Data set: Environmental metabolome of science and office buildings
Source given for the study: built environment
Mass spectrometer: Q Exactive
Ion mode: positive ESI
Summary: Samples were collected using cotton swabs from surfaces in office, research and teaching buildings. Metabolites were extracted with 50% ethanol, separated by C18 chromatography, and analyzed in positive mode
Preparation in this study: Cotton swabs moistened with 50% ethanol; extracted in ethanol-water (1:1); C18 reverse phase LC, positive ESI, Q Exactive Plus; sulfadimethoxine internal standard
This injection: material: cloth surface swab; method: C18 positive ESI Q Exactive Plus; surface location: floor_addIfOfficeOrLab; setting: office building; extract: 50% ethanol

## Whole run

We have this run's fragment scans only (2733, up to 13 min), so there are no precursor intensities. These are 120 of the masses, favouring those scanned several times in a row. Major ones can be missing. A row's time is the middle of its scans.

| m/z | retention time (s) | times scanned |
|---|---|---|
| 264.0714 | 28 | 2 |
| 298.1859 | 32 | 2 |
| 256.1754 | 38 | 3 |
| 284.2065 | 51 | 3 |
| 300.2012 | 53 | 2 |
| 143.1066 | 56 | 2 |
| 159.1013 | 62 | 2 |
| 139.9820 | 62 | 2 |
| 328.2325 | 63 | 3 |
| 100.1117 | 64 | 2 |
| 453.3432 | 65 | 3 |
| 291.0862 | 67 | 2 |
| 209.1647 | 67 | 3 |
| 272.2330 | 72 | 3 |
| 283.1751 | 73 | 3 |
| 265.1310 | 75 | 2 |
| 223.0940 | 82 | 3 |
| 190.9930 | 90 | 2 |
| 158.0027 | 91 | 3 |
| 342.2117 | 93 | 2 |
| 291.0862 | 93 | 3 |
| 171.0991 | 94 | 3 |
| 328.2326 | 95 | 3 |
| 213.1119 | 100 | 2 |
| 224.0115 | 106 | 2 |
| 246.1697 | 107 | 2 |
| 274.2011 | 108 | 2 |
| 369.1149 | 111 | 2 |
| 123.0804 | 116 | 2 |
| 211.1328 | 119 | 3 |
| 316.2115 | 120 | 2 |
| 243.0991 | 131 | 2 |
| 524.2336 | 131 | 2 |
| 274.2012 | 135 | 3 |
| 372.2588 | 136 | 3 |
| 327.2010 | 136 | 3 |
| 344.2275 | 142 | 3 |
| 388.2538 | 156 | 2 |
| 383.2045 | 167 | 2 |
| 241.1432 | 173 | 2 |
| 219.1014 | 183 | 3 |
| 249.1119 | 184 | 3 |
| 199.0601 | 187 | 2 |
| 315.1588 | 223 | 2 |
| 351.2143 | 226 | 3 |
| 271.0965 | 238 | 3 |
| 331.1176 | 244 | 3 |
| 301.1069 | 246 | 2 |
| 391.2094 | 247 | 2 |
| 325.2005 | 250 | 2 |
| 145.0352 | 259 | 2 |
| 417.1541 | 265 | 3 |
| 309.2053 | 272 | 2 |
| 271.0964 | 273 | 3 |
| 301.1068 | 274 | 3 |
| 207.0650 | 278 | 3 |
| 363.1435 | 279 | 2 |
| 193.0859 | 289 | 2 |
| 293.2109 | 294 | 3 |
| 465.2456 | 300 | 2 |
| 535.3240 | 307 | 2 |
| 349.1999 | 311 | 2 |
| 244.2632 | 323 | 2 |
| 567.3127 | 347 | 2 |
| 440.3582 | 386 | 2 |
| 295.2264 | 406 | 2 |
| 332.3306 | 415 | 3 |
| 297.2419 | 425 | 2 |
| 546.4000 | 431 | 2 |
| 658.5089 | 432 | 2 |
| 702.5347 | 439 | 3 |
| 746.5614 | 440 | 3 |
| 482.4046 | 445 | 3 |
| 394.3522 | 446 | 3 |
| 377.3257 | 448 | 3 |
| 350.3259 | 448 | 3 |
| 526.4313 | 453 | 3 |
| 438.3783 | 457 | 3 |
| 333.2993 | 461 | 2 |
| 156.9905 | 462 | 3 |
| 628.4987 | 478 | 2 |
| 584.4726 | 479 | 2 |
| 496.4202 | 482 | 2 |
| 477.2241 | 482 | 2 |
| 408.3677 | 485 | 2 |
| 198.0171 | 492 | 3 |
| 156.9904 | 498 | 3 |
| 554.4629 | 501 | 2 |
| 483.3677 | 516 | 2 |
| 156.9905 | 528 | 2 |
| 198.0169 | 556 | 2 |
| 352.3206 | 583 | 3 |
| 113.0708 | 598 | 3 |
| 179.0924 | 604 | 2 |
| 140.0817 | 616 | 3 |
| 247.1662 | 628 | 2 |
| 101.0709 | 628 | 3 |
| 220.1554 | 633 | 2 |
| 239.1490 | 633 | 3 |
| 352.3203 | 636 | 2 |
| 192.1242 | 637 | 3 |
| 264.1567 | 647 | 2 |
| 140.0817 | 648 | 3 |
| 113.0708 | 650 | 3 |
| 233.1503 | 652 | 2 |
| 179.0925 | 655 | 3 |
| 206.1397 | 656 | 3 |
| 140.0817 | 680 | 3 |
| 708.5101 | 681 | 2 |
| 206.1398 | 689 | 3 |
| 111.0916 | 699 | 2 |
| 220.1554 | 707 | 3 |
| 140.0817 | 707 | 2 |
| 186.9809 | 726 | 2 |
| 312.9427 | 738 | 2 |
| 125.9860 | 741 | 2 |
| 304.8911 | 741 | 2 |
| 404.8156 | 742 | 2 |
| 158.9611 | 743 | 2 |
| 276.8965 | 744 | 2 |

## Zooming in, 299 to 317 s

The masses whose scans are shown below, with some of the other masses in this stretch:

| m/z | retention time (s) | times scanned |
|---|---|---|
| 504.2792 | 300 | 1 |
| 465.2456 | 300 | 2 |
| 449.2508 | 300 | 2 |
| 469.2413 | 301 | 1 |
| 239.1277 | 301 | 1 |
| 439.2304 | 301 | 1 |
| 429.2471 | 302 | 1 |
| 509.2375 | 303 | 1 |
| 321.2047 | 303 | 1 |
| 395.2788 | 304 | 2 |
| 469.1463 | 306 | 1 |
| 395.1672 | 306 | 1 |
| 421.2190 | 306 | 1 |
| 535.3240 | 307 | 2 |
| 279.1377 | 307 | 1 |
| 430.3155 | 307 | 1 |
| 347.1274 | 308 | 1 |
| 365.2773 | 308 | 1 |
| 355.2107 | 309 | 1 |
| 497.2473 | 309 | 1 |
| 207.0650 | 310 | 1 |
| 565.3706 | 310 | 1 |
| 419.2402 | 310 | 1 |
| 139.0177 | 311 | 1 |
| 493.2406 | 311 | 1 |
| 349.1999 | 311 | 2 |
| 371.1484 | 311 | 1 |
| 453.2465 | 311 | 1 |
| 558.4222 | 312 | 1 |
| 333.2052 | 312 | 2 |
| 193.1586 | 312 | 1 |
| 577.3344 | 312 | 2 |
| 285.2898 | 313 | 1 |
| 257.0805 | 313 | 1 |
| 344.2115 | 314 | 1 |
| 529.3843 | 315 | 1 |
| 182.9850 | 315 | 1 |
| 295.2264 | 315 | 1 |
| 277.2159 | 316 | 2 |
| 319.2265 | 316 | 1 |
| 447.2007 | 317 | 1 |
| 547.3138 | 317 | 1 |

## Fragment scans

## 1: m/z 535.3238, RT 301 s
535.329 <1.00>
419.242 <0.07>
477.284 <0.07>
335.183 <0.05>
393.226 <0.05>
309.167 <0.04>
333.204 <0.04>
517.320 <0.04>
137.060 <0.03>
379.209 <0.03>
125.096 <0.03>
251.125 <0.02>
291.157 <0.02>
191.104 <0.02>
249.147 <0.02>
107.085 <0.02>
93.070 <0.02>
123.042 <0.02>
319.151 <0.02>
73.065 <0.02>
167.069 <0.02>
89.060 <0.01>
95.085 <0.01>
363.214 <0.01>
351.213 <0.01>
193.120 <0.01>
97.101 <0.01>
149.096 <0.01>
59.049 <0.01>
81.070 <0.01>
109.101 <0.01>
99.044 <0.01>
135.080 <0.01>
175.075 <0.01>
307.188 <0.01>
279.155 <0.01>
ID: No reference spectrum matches. Formula: undetermined. Fragments with one fitting formula: 149.096 C10H13O+, 137.060 C8H9O2+, 135.080 C9H11O+, 125.096 C8H13O+, 109.101 C8H13+, 107.085 C8H11+, 99.044 C5H7O2+, 97.101 C7H13+, 95.085 C7H11+, 93.070 C7H9+, 89.060 C4H9O2+, 81.070 C6H9+, 73.065 C4H9O+, 59.049 C3H7O+. Often a marker: 89.060 (polyethylene glycol unit); isomers are possible.

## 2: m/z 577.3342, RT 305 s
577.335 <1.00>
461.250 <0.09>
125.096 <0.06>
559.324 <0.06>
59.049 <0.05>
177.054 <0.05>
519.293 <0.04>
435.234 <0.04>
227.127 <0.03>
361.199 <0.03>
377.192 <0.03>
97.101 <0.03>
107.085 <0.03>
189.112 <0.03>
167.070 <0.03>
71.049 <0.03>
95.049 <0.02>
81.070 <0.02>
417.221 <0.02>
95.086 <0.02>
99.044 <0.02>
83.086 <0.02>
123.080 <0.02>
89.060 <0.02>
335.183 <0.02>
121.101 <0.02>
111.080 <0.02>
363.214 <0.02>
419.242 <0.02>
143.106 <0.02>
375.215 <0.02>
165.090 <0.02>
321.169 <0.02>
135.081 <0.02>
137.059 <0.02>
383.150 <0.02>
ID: Ion formula probably C30H50NaO9+. (p = 0.56).
Peaks: 59.049 = C3H7O+; 71.049 = C4H7O+; 81.070 = C6H9+; 83.086 = C6H11+; 89.060 = C4H9O2+; 95.049 = C6H7O+; 95.086 = C7H11+; 97.101 = C7H13+; 99.044 = C5H7O2+; 107.085 = C8H11+; 111.080 = C7H11O+; 121.101 = C9H13+; 123.080 = C8H11O+; 125.096 = C8H13O+; 135.081 = C9H11O+; 137.059 = C8H9O2+; 143.106 = C8H15O2+; 165.090 = C10H13O2+; 167.070 = C9H11O3+; 177.054 = C10H9O3+; 189.112 = C9H17O4+; 227.127 = C12H19O4+; 321.169 = C18H25O5+; 335.183 = C17H28NaO5+; 361.199 = C19H30NaO5+; 363.214 = C19H32NaO5+; 375.215 = C22H31O5+; 377.192 = C19H30NaO6+; 419.242 = C24H35O6+; 435.234 = C22H36NaO7+; 461.250 = C24H38NaO7+; 519.293 = C27H44NaO8+ (C3H6O lost); 559.324 = C30H48NaO8+ (H2O lost); 577.335 = C30H50NaO9+ (precursor)

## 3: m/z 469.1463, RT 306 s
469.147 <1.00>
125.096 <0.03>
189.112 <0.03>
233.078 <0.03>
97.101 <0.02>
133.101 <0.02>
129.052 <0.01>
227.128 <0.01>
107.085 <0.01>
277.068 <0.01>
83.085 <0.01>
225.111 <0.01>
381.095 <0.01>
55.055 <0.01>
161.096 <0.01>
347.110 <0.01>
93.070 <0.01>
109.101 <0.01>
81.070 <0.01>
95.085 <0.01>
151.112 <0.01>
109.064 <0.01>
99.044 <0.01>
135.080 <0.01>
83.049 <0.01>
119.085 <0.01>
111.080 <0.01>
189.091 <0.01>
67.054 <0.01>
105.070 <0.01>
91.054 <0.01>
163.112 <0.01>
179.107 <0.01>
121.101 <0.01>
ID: C23H26NaO9+; most likely C23H26O9 as [M+Na]+. No structure assigned. (p = 0.81).
Peaks: 55.055 = C4H7+; 67.054 = C5H7+; 81.070 = C6H9+; 83.049 = C5H7O+; 83.085 = C6H11+; 91.054 = C7H7+; 93.070 = C7H9+; 95.085 = C7H11+; 97.101 = C7H13+; 99.044 = C5H7O2+; 105.070 = C8H9+; 107.085 = C8H11+; 109.064 = C7H9O+; 109.101 = C8H13+; 111.080 = C7H11O+; 119.085 = C9H11+; 121.101 = C9H13+; 125.096 = C8H13O+; 129.052 = C4H10NaO3+; 133.101 = C10H13+; 135.080 = C9H11O+; 151.112 = C10H15O+; 161.096 = C11H13O+; 163.112 = C11H15O+; 179.107 = C11H15O2+; 189.091 = C12H13O2+; 189.112 = C9H17O4+; 227.128 = C12H19O4+; 233.078 = C11H14NaO4+; 277.068 = C12H14NaO6+; 347.110 = C16H20NaO7+; 381.095 = C19H18NaO7+ (C4H8O2 lost); 469.147 = C23H26NaO9+ (precursor)

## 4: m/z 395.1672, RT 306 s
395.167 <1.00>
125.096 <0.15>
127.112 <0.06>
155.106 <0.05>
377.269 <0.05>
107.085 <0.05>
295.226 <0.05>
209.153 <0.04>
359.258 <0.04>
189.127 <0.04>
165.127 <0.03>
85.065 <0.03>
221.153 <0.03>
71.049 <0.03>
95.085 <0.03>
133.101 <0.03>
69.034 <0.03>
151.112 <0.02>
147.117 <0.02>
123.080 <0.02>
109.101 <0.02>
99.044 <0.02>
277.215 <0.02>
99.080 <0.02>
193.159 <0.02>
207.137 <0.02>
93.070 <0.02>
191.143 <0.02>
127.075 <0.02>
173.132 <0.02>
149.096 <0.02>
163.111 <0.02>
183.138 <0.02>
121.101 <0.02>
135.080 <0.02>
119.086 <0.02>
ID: C18H28NaO8+; most likely C18H28O8 as [M+Na]+. No structure assigned. Another ion of the same compound would help confirm this. (p = 0.82).
Peaks: 69.034 = C4H5O+; 71.049 = C4H7O+; 85.065 = C5H9O+; 93.070 = C7H9+; 95.085 = C7H11+; 99.044 = C5H7O2+; 99.080 = C6H11O+; 107.085 = C8H11+; 109.101 = C8H13+; 119.086 = C9H11+; 121.101 = C9H13+; 123.080 = C8H11O+; 125.096 = C8H13O+; 127.075 = C7H11O2+; 127.112 = C8H15O+; 133.101 = C10H13+; 135.080 = C9H11O+; 147.117 = C11H15+; 149.096 = C10H13O+; 151.112 = C10H15O+; 155.106 = C9H15O2+; 163.111 = C11H15O+; 165.127 = C11H17O+; 173.132 = C13H17+; 183.138 = C11H19O2+; 189.127 = C13H17O+; 191.143 = C13H19O+; 193.159 = C13H21O+; 207.137 = C13H19O2+; 209.153 = C13H21O2+; 221.153 = C14H21O2+; 395.167 = C18H28NaO8+ (precursor)

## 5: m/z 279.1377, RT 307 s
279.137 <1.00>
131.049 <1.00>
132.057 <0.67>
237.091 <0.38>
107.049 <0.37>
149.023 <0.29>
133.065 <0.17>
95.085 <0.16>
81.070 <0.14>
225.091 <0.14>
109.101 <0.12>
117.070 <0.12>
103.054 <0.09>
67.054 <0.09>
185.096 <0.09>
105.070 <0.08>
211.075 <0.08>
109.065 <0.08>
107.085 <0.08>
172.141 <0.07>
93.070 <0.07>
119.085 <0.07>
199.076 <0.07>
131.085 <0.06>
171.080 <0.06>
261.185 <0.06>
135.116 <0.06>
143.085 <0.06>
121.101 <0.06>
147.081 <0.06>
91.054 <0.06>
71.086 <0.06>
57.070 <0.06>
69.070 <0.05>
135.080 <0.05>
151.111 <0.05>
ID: Ion formula probably C19H19O2+. (p = 0.68).
Peaks: 57.070 = C4H9+; 67.054 = C5H7+; 69.070 = C5H9+; 71.086 = C5H11+; 81.070 = C6H9+; 91.054 = C7H7+; 93.070 = C7H9+; 95.085 = C7H11+; 103.054 = C8H7+; 105.070 = C8H9+; 107.049 = C7H7O+; 107.085 = C8H11+; 109.065 = C7H9O+; 109.101 = C8H13+; 117.070 = C9H9+; 119.085 = C9H11+; 121.101 = C9H13+; 131.049 = C9H7O+; 131.085 = C10H11+; 132.057 = C9H8O+•; 133.065 = C9H9O+; 135.080 = C9H11O+; 143.085 = C11H11+; 147.081 = C10H11O+; 171.080 = C12H11O+; 185.096 = C13H13O+ (C6H6O lost); 199.076 = C13H11O2+ (C6H8 lost); 211.075 = C14H11O2+ (C5H8 lost); 225.091 = C15H13O2+ (C4H6 lost); 237.091 = C16H13O2+ (C3H6 lost); 279.137 = C19H19O2+ (precursor)

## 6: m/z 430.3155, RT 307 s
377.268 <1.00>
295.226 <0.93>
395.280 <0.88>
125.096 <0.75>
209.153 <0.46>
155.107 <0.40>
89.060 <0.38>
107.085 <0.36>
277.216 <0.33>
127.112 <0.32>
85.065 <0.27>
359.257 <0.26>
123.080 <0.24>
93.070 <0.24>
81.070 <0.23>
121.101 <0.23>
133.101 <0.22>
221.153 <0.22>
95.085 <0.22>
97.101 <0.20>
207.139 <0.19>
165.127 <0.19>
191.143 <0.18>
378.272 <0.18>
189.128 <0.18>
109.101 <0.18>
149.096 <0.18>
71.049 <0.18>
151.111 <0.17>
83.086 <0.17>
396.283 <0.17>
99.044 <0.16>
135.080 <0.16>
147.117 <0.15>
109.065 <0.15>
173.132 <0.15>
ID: C23H44NO6+; most likely C23H40O6 as [M+NH4]+. No structure assigned. (p = 0.88).
Peaks: 71.049 = C4H7O+; 81.070 = C6H9+; 83.086 = C6H11+; 85.065 = C5H9O+; 93.070 = C7H9+; 95.085 = C7H11+; 97.101 = C7H13+; 99.044 = C5H7O2+; 107.085 = C8H11+; 109.065 = C7H9O+; 109.101 = C8H13+; 121.101 = C9H13+; 123.080 = C8H11O+; 125.096 = C8H13O+; 127.112 = C8H15O+; 133.101 = C10H13+; 135.080 = C9H11O+; 147.117 = C11H15+; 149.096 = C10H13O+; 151.111 = C10H15O+; 155.107 = C9H15O2+; 165.127 = C11H17O+; 173.132 = C13H17+; 189.128 = C13H17O+; 191.143 = C13H19O+; 207.139 = C13H19O2+; 209.153 = C13H21O2+; 221.153 = C14H21O2+; 295.226 = C18H31O3+; 359.257 = C23H35O3+; 377.268 = C23H37O4+ (2 H2O + NH3 lost); 395.280 = C23H39O5+ (H2O + NH3 lost)

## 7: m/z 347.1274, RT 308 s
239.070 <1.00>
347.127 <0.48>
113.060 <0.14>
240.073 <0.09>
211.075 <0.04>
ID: Tentatively 3,3-bis(3-hydroxy-4-methylphenyl)-2-benzofuran-1-one, Cc1ccc(C2(c3ccc(C)c(O)c3)OC(=O)c3ccccc32)cc1O or a related isomer (C22H18O4, [M+H]+). (p = 0.50).
Peaks: 113.060 = C6H9O2+; 211.075 = C14H11O2+; 239.070 = C15H11O3+; 347.127 = C22H19O4+ (precursor)

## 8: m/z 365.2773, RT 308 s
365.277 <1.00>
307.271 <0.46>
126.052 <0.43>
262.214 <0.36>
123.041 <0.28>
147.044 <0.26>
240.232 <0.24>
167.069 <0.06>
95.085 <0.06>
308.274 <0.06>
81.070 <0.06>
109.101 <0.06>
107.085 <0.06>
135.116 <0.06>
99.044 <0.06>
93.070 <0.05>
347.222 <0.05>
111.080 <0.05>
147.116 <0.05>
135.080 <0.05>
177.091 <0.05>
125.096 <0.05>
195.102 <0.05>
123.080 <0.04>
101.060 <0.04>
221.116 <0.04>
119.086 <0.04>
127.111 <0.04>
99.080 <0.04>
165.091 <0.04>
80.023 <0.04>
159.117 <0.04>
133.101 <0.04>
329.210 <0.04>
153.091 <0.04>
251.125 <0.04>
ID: [M+Na]+ of C19H38N2O3; probably Lauramidopropyl betaine, CCCCCCCCCCCC(=O)NCCC[N+](C)(C)CC(=O)[O-] or a near isomer. (p = 0.81).
Peaks: 81.070 = C6H9+; 93.070 = C7H9+; 95.085 = C7H11+; 99.044 = C5H7O2+; 99.080 = C6H11O+; 101.060 = C5H9O2+; 107.085 = C8H11+; 109.101 = C8H13+; 111.080 = C7H11O+; 119.086 = C9H11+; 123.041 = C5H8NaO2+; 123.080 = C8H11O+; 125.096 = C8H13O+; 126.052 = C4H9NNaO2+; 127.111 = C8H15O+; 133.101 = C10H13+; 135.080 = C9H11O+; 135.116 = C10H15+; 147.116 = C11H15+; 153.091 = C9H13O2+; 159.117 = C12H15+; 165.091 = C10H13O2+; 167.069 = C7H12NaO3+; 177.091 = C11H13O2+; 195.102 = C11H15O3+; 240.232 = C15H30NO+; 262.214 = C15H29NNaO+; 307.271 = C17H36N2NaO+ (C2H2O2 lost); 365.277 = C19H38N2NaO3+ (precursor)

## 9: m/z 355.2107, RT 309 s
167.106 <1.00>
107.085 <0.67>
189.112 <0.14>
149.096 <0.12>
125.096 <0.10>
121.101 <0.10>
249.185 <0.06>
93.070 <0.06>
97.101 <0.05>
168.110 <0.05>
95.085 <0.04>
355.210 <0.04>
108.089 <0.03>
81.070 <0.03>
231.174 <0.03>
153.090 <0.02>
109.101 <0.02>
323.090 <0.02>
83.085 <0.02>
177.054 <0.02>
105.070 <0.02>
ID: C19H31O6+; most likely C19H30O6 as [M+H]+. No structure assigned. (p = 0.88).
Peaks: 93.070 = C7H9+; 97.101 = C7H13+; 107.085 = C8H11+; 121.101 = C9H13+; 125.096 = C8H13O+; 149.096 = C10H13O+; 167.106 = C10H15O2+; 189.112 = C9H17O4+; 249.185 = C16H25O2+; 355.210 = C19H31O6+ (precursor)

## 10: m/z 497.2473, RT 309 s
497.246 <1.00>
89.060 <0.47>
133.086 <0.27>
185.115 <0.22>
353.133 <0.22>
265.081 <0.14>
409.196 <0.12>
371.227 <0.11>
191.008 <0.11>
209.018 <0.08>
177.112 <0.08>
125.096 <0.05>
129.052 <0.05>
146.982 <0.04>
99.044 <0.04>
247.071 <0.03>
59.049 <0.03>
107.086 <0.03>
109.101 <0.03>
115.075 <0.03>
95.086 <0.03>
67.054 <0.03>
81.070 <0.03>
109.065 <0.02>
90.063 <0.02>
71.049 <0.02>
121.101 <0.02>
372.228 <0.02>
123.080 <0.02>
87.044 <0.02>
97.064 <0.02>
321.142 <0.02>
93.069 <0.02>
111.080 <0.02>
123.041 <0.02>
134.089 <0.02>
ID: C20H43NaO10P+; most likely C20H43O10P as [M+Na]+. No structure assigned. Another ion of the same compound would help confirm this. (p = 0.71).
Peaks: 59.049 = C3H7O+; 67.054 = C5H7+; 71.049 = C4H7O+; 81.070 = C6H9+; 87.044 = C4H7O2+; 89.060 = C4H9O2+; 93.069 = C7H9+; 95.086 = C7H11+; 97.064 = C6H9O+; 99.044 = C5H7O2+; 107.086 = C8H11+; 109.065 = C7H9O+; 109.101 = C8H13+; 115.075 = C6H11O2+; 121.101 = C9H13+; 123.080 = C8H11O+; 125.096 = C8H13O+; 129.052 = C4H10NaO3+; 133.086 = C6H13O3+; 146.982 = C2H5NaO4P+; 177.112 = C8H17O4+; 185.115 = C8H18NaO3+; 191.008 = C4H9NaO5P+; 209.018 = C4H11NaO6P+; 247.071 = C8H17NaO5P+; 265.081 = C8H19NaO6P+; 353.133 = C12H27NaO8P+; 409.196 = C16H35NaO8P+ (C4H8O2 lost); 497.246 = C20H43NaO10P+ (precursor)

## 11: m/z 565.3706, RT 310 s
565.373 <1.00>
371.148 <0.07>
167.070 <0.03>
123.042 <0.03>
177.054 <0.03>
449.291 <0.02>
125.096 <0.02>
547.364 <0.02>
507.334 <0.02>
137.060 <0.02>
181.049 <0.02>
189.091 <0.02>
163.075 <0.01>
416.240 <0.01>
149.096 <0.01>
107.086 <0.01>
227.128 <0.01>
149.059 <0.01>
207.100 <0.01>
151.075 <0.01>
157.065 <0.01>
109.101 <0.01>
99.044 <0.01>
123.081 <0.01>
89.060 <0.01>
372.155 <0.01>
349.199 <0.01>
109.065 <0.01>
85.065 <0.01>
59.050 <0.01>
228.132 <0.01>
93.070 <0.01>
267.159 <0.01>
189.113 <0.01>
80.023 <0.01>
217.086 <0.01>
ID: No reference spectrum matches. Formula: undetermined. Fragments with one fitting formula: 149.096 C10H13O+, 125.096 C8H13O+, 123.081 C8H11O+, 109.101 C8H13+, 109.065 C7H9O+, 107.086 C8H11+, 99.044 C5H7O2+, 93.070 C7H9+, 89.060 C4H9O2+, 85.065 C5H9O+, 59.050 C3H7O+.

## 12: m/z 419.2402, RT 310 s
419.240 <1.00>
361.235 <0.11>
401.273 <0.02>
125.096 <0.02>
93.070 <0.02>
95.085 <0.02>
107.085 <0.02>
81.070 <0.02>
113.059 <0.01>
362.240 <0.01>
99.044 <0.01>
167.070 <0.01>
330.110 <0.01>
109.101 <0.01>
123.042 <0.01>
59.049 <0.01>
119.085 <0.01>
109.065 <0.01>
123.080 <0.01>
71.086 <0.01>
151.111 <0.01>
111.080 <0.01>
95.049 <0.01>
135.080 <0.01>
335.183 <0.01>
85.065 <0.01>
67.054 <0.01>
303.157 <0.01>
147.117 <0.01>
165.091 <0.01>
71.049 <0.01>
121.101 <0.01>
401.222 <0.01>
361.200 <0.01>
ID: C22H36NaO6+; most likely C22H36O6 as [M+Na]+. No structure assigned. (p = 0.79).
Peaks: 59.049 = C3H7O+; 67.054 = C5H7+; 71.049 = C4H7O+; 71.086 = C5H11+; 81.070 = C6H9+; 85.065 = C5H9O+; 93.070 = C7H9+; 95.049 = C6H7O+; 95.085 = C7H11+; 99.044 = C5H7O2+; 107.085 = C8H11+; 109.065 = C7H9O+; 109.101 = C8H13+; 111.080 = C7H11O+; 113.059 = C6H9O2+; 119.085 = C9H11+; 121.101 = C9H13+; 123.042 = C5H8NaO2+; 123.080 = C8H11O+; 125.096 = C8H13O+; 135.080 = C9H11O+; 147.117 = C11H15+; 151.111 = C10H15O+; 165.091 = C10H13O2+; 167.070 = C9H11O3+; 303.157 = C16H24NaO4+; 335.183 = C17H28NaO5+ (C5H8O lost); 361.235 = C20H34NaO4+ (C2H2O2 lost); 419.240 = C22H36NaO6+ (precursor)
Candidates for C22H36O6 [M+Na]+, with the chance of each: 10-Hydroxy-18-methoxybetaenone, CCC(C)C1C(C)(O)C(=O)C2(O)CC(C)(O)CC(C)C2C1(C)C(=O)C=COC: 0.07; CCC1OC(=O)C(C)C(O)C(C)C2OC3(OC1(C)C=C3C)C(C)CC2(C)OC: 0.06; not listed: 0.87

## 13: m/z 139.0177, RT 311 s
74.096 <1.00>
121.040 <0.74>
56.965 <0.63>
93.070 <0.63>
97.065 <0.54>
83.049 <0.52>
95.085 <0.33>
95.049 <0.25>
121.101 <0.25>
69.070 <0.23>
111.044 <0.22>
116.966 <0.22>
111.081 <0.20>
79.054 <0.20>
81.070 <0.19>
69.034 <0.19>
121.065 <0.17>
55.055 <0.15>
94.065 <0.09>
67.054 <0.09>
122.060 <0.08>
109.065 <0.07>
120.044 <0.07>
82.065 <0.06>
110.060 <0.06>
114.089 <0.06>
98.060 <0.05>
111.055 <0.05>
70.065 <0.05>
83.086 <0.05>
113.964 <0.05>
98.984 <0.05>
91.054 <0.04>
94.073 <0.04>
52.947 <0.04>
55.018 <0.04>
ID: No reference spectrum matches. Formula: undetermined. Fragments with one fitting formula: 55.055 C4H7+.

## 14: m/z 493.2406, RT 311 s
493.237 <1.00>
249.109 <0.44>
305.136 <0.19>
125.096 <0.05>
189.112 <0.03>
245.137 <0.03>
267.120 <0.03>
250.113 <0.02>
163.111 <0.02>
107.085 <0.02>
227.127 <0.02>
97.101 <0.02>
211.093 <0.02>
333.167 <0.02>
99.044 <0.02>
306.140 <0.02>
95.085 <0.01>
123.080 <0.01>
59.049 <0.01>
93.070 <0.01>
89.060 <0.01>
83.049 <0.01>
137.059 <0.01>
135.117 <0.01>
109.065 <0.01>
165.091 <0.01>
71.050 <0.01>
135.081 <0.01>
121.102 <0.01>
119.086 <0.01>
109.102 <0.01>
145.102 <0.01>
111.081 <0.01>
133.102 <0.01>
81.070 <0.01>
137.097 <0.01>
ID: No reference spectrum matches. Formula candidates: C24H38NaO9+ 0.22. Fragments with one fitting formula: 125.096 C8H13O+.

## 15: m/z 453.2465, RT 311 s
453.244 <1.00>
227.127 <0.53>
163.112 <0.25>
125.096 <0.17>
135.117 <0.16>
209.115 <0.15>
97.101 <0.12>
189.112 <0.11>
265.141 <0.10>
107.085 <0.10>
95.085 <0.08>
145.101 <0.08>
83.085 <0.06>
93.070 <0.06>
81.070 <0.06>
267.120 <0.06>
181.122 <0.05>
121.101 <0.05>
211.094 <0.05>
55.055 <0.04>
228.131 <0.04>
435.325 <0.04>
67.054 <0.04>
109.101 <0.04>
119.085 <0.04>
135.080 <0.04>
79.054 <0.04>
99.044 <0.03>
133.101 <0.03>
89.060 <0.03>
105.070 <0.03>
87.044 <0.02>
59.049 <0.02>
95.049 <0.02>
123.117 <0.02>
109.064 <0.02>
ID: Possibly a dimer of the ion at 227.127. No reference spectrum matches. Formula: undetermined. Fragments with one fitting formula: 163.112 C11H15O+, 145.101 C11H13+, 135.117 C10H15+, 135.080 C9H11O+, 133.101 C10H13+, 125.096 C8H13O+, 121.101 C9H13+, 119.085 C9H11+, 109.101 C8H13+, 107.085 C8H11+, 105.070 C8H9+, 99.044 C5H7O2+, 97.101 C7H13+, 95.085 C7H11+, 93.070 C7H9+, 89.060 C4H9O2+, 83.085 C6H11+, 81.070 C6H9+, 79.054 C6H7+, 67.054 C5H7+, 55.055 C4H7+.

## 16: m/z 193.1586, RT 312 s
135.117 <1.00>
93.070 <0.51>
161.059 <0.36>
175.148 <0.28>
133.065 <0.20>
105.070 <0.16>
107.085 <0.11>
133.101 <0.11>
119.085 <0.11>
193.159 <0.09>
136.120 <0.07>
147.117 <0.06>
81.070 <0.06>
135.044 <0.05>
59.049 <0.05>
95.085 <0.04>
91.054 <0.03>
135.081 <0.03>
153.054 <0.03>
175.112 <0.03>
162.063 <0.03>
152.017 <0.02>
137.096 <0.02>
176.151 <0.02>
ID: C13H21O+; most likely C13H20O as [M+H]+. No structure assigned. (p = 0.78).
Peaks: 59.049 = C3H7O+; 81.070 = C6H9+; 93.070 = C7H9+; 105.070 = C8H9+ (C5H12O lost); 107.085 = C8H11+ (C5H10O lost); 119.085 = C9H11+ (C4H10O lost); 133.101 = C10H13+ (C3H8O lost); 135.117 = C10H15+ (C3H6O lost); 147.117 = C11H15+ (C2H6O lost); 175.148 = C13H19+ (H2O lost); 193.159 = C13H21O+ (precursor)
Candidates for C13H20O [M+H]+, with the chance of each: Ionone, CC(=O)C=CC1C(C)=CCCC1(C)C: 0.05; 1-(3-methyl-6-prop-1-en-2-ylcyclohex-2-en-1-yl)propan-2-one, C=C(C)C1CCC(C)=CC1CC(C)=O: 0.05; pseudoionone, CC(=O)C=CC=C(C)CCC=C(C)C: 0.04; not listed: 0.86

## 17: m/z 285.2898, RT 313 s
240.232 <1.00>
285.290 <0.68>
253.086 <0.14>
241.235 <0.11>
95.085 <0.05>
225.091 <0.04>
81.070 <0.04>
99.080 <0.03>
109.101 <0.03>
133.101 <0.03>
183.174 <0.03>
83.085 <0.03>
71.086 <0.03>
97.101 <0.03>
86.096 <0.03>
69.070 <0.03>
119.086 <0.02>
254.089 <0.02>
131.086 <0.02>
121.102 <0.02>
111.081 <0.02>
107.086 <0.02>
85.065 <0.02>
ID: [M+H]+ of C17H36N2O; probably N-[3-(Dimethylamino)propyl]dodecanamide, CCCCCCCCCCCC(=O)NCCCN(C)C or a near isomer. (p = 0.85).
Peaks: 81.070 = C6H9+; 95.085 = C7H11+; 240.232 = C15H30NO+ (C2H7N lost); 285.290 = C17H37N2O+ (precursor)

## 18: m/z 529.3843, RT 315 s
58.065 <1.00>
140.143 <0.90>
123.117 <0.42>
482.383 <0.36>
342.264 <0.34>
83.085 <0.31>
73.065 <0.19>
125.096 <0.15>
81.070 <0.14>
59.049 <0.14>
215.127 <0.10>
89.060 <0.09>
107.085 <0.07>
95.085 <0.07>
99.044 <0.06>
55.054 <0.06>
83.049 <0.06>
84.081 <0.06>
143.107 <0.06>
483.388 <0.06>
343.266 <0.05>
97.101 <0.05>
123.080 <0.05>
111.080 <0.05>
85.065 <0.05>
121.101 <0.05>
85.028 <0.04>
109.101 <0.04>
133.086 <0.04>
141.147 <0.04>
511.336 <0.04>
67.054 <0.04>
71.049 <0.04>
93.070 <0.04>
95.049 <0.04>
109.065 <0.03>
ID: C28H53N2O7+; most likely C28H52N2O7 as [M+H]+. No structure assigned. (p = 0.83).
Peaks: 55.054 = C4H7+; 58.065 = C3H8N+; 59.049 = C3H7O+; 73.065 = C4H9O+; 81.070 = C6H9+; 83.049 = C5H7O+; 83.085 = C6H11+; 84.081 = C5H10N+; 85.028 = C4H5O2+; 85.065 = C5H9O+; 95.085 = C7H11+; 97.101 = C7H13+; 99.044 = C5H7O2+; 107.085 = C8H11+; 109.101 = C8H13+; 111.080 = C7H11O+; 121.101 = C9H13+; 123.080 = C8H11O+; 123.117 = C9H15+; 125.096 = C8H13O+; 140.143 = C9H18N+; 143.107 = C8H15O2+; 215.127 = C11H19O4+; 342.264 = C19H36NO4+

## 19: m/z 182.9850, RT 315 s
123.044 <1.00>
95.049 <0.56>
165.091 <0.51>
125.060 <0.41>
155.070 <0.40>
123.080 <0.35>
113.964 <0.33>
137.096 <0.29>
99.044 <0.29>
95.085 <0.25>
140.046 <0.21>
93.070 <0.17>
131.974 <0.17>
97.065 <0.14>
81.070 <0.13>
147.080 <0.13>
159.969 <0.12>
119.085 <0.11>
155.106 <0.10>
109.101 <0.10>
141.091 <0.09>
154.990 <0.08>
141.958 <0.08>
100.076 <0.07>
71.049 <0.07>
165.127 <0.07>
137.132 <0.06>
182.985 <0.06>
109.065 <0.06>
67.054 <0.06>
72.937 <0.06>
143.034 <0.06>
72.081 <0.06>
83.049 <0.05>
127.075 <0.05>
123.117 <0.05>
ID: Likely iron adduct ion: FeC5H7N2O2+. This scan alone may not settle the call. (p = 0.92)

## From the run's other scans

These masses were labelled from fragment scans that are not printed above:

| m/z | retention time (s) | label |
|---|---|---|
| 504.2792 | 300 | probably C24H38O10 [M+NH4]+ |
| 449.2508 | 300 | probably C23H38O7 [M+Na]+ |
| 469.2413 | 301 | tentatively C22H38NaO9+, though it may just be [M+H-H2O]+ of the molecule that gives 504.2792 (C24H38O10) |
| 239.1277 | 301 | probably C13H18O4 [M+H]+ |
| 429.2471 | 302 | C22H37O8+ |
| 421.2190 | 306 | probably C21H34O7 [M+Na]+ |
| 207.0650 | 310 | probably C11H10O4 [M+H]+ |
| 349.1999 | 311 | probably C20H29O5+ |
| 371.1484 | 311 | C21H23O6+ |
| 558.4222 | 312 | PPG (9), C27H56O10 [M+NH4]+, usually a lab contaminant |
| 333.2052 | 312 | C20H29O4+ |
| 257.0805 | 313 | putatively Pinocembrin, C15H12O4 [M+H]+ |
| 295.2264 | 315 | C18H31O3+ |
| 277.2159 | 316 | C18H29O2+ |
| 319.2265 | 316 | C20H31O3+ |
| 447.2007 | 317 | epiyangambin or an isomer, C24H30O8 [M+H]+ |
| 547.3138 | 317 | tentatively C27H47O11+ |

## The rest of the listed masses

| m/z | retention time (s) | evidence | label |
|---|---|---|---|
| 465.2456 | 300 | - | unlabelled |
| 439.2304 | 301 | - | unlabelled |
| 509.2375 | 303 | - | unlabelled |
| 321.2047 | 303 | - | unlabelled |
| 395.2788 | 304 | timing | probably [M+H-H2O]+ of the molecule that gives 430.3155 (C23H40O6) |
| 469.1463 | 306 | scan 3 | probably C23H26O9 [M+Na]+ |
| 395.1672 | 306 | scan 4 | probably C18H28O8 [M+Na]+ |
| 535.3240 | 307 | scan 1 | unlabelled |
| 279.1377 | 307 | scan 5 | tentatively C19H19O2+ |
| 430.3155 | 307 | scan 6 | probably C23H40O6 [M+NH4]+ |
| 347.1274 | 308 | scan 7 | tentatively 3,3-bis(3-hydroxy-4-methylphenyl)-2-benzofuran-1-one or an isomer, C22H18O4 [M+H]+, usually a lab contaminant |
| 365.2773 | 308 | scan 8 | likely Lauramidopropyl betaine or an isomer, C19H38N2O3 [M+Na]+, usually a lab contaminant |
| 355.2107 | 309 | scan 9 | probably C19H30O6 [M+H]+ |
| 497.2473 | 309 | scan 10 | probably C20H43O10P [M+Na]+ |
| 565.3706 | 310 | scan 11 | unlabelled |
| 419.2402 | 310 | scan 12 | probably C22H36O6 [M+Na]+ |
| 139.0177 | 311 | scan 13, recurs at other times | unlabelled (perhaps background, or a peak's tail) |
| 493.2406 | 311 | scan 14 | unlabelled |
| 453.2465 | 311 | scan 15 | unlabelled |
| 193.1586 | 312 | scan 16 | probably C13H20O [M+H]+ |
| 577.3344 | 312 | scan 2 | tentatively C30H50NaO9+ |
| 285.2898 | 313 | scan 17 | likely N-[3-(Dimethylamino)propyl]dodecanamide or an isomer, C17H36N2O [M+H]+, usually a lab contaminant |
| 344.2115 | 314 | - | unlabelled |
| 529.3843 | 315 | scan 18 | probably C28H52N2O7 [M+H]+ |
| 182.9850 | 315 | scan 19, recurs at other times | probably an iron adduct ion (perhaps background, or a peak's tail) |

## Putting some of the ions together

- At 307 s, 2 masses probably come from one molecule, C23H40O6: 430.3155 [M+NH4]+ and 395.2788 [M+H-H2O]+.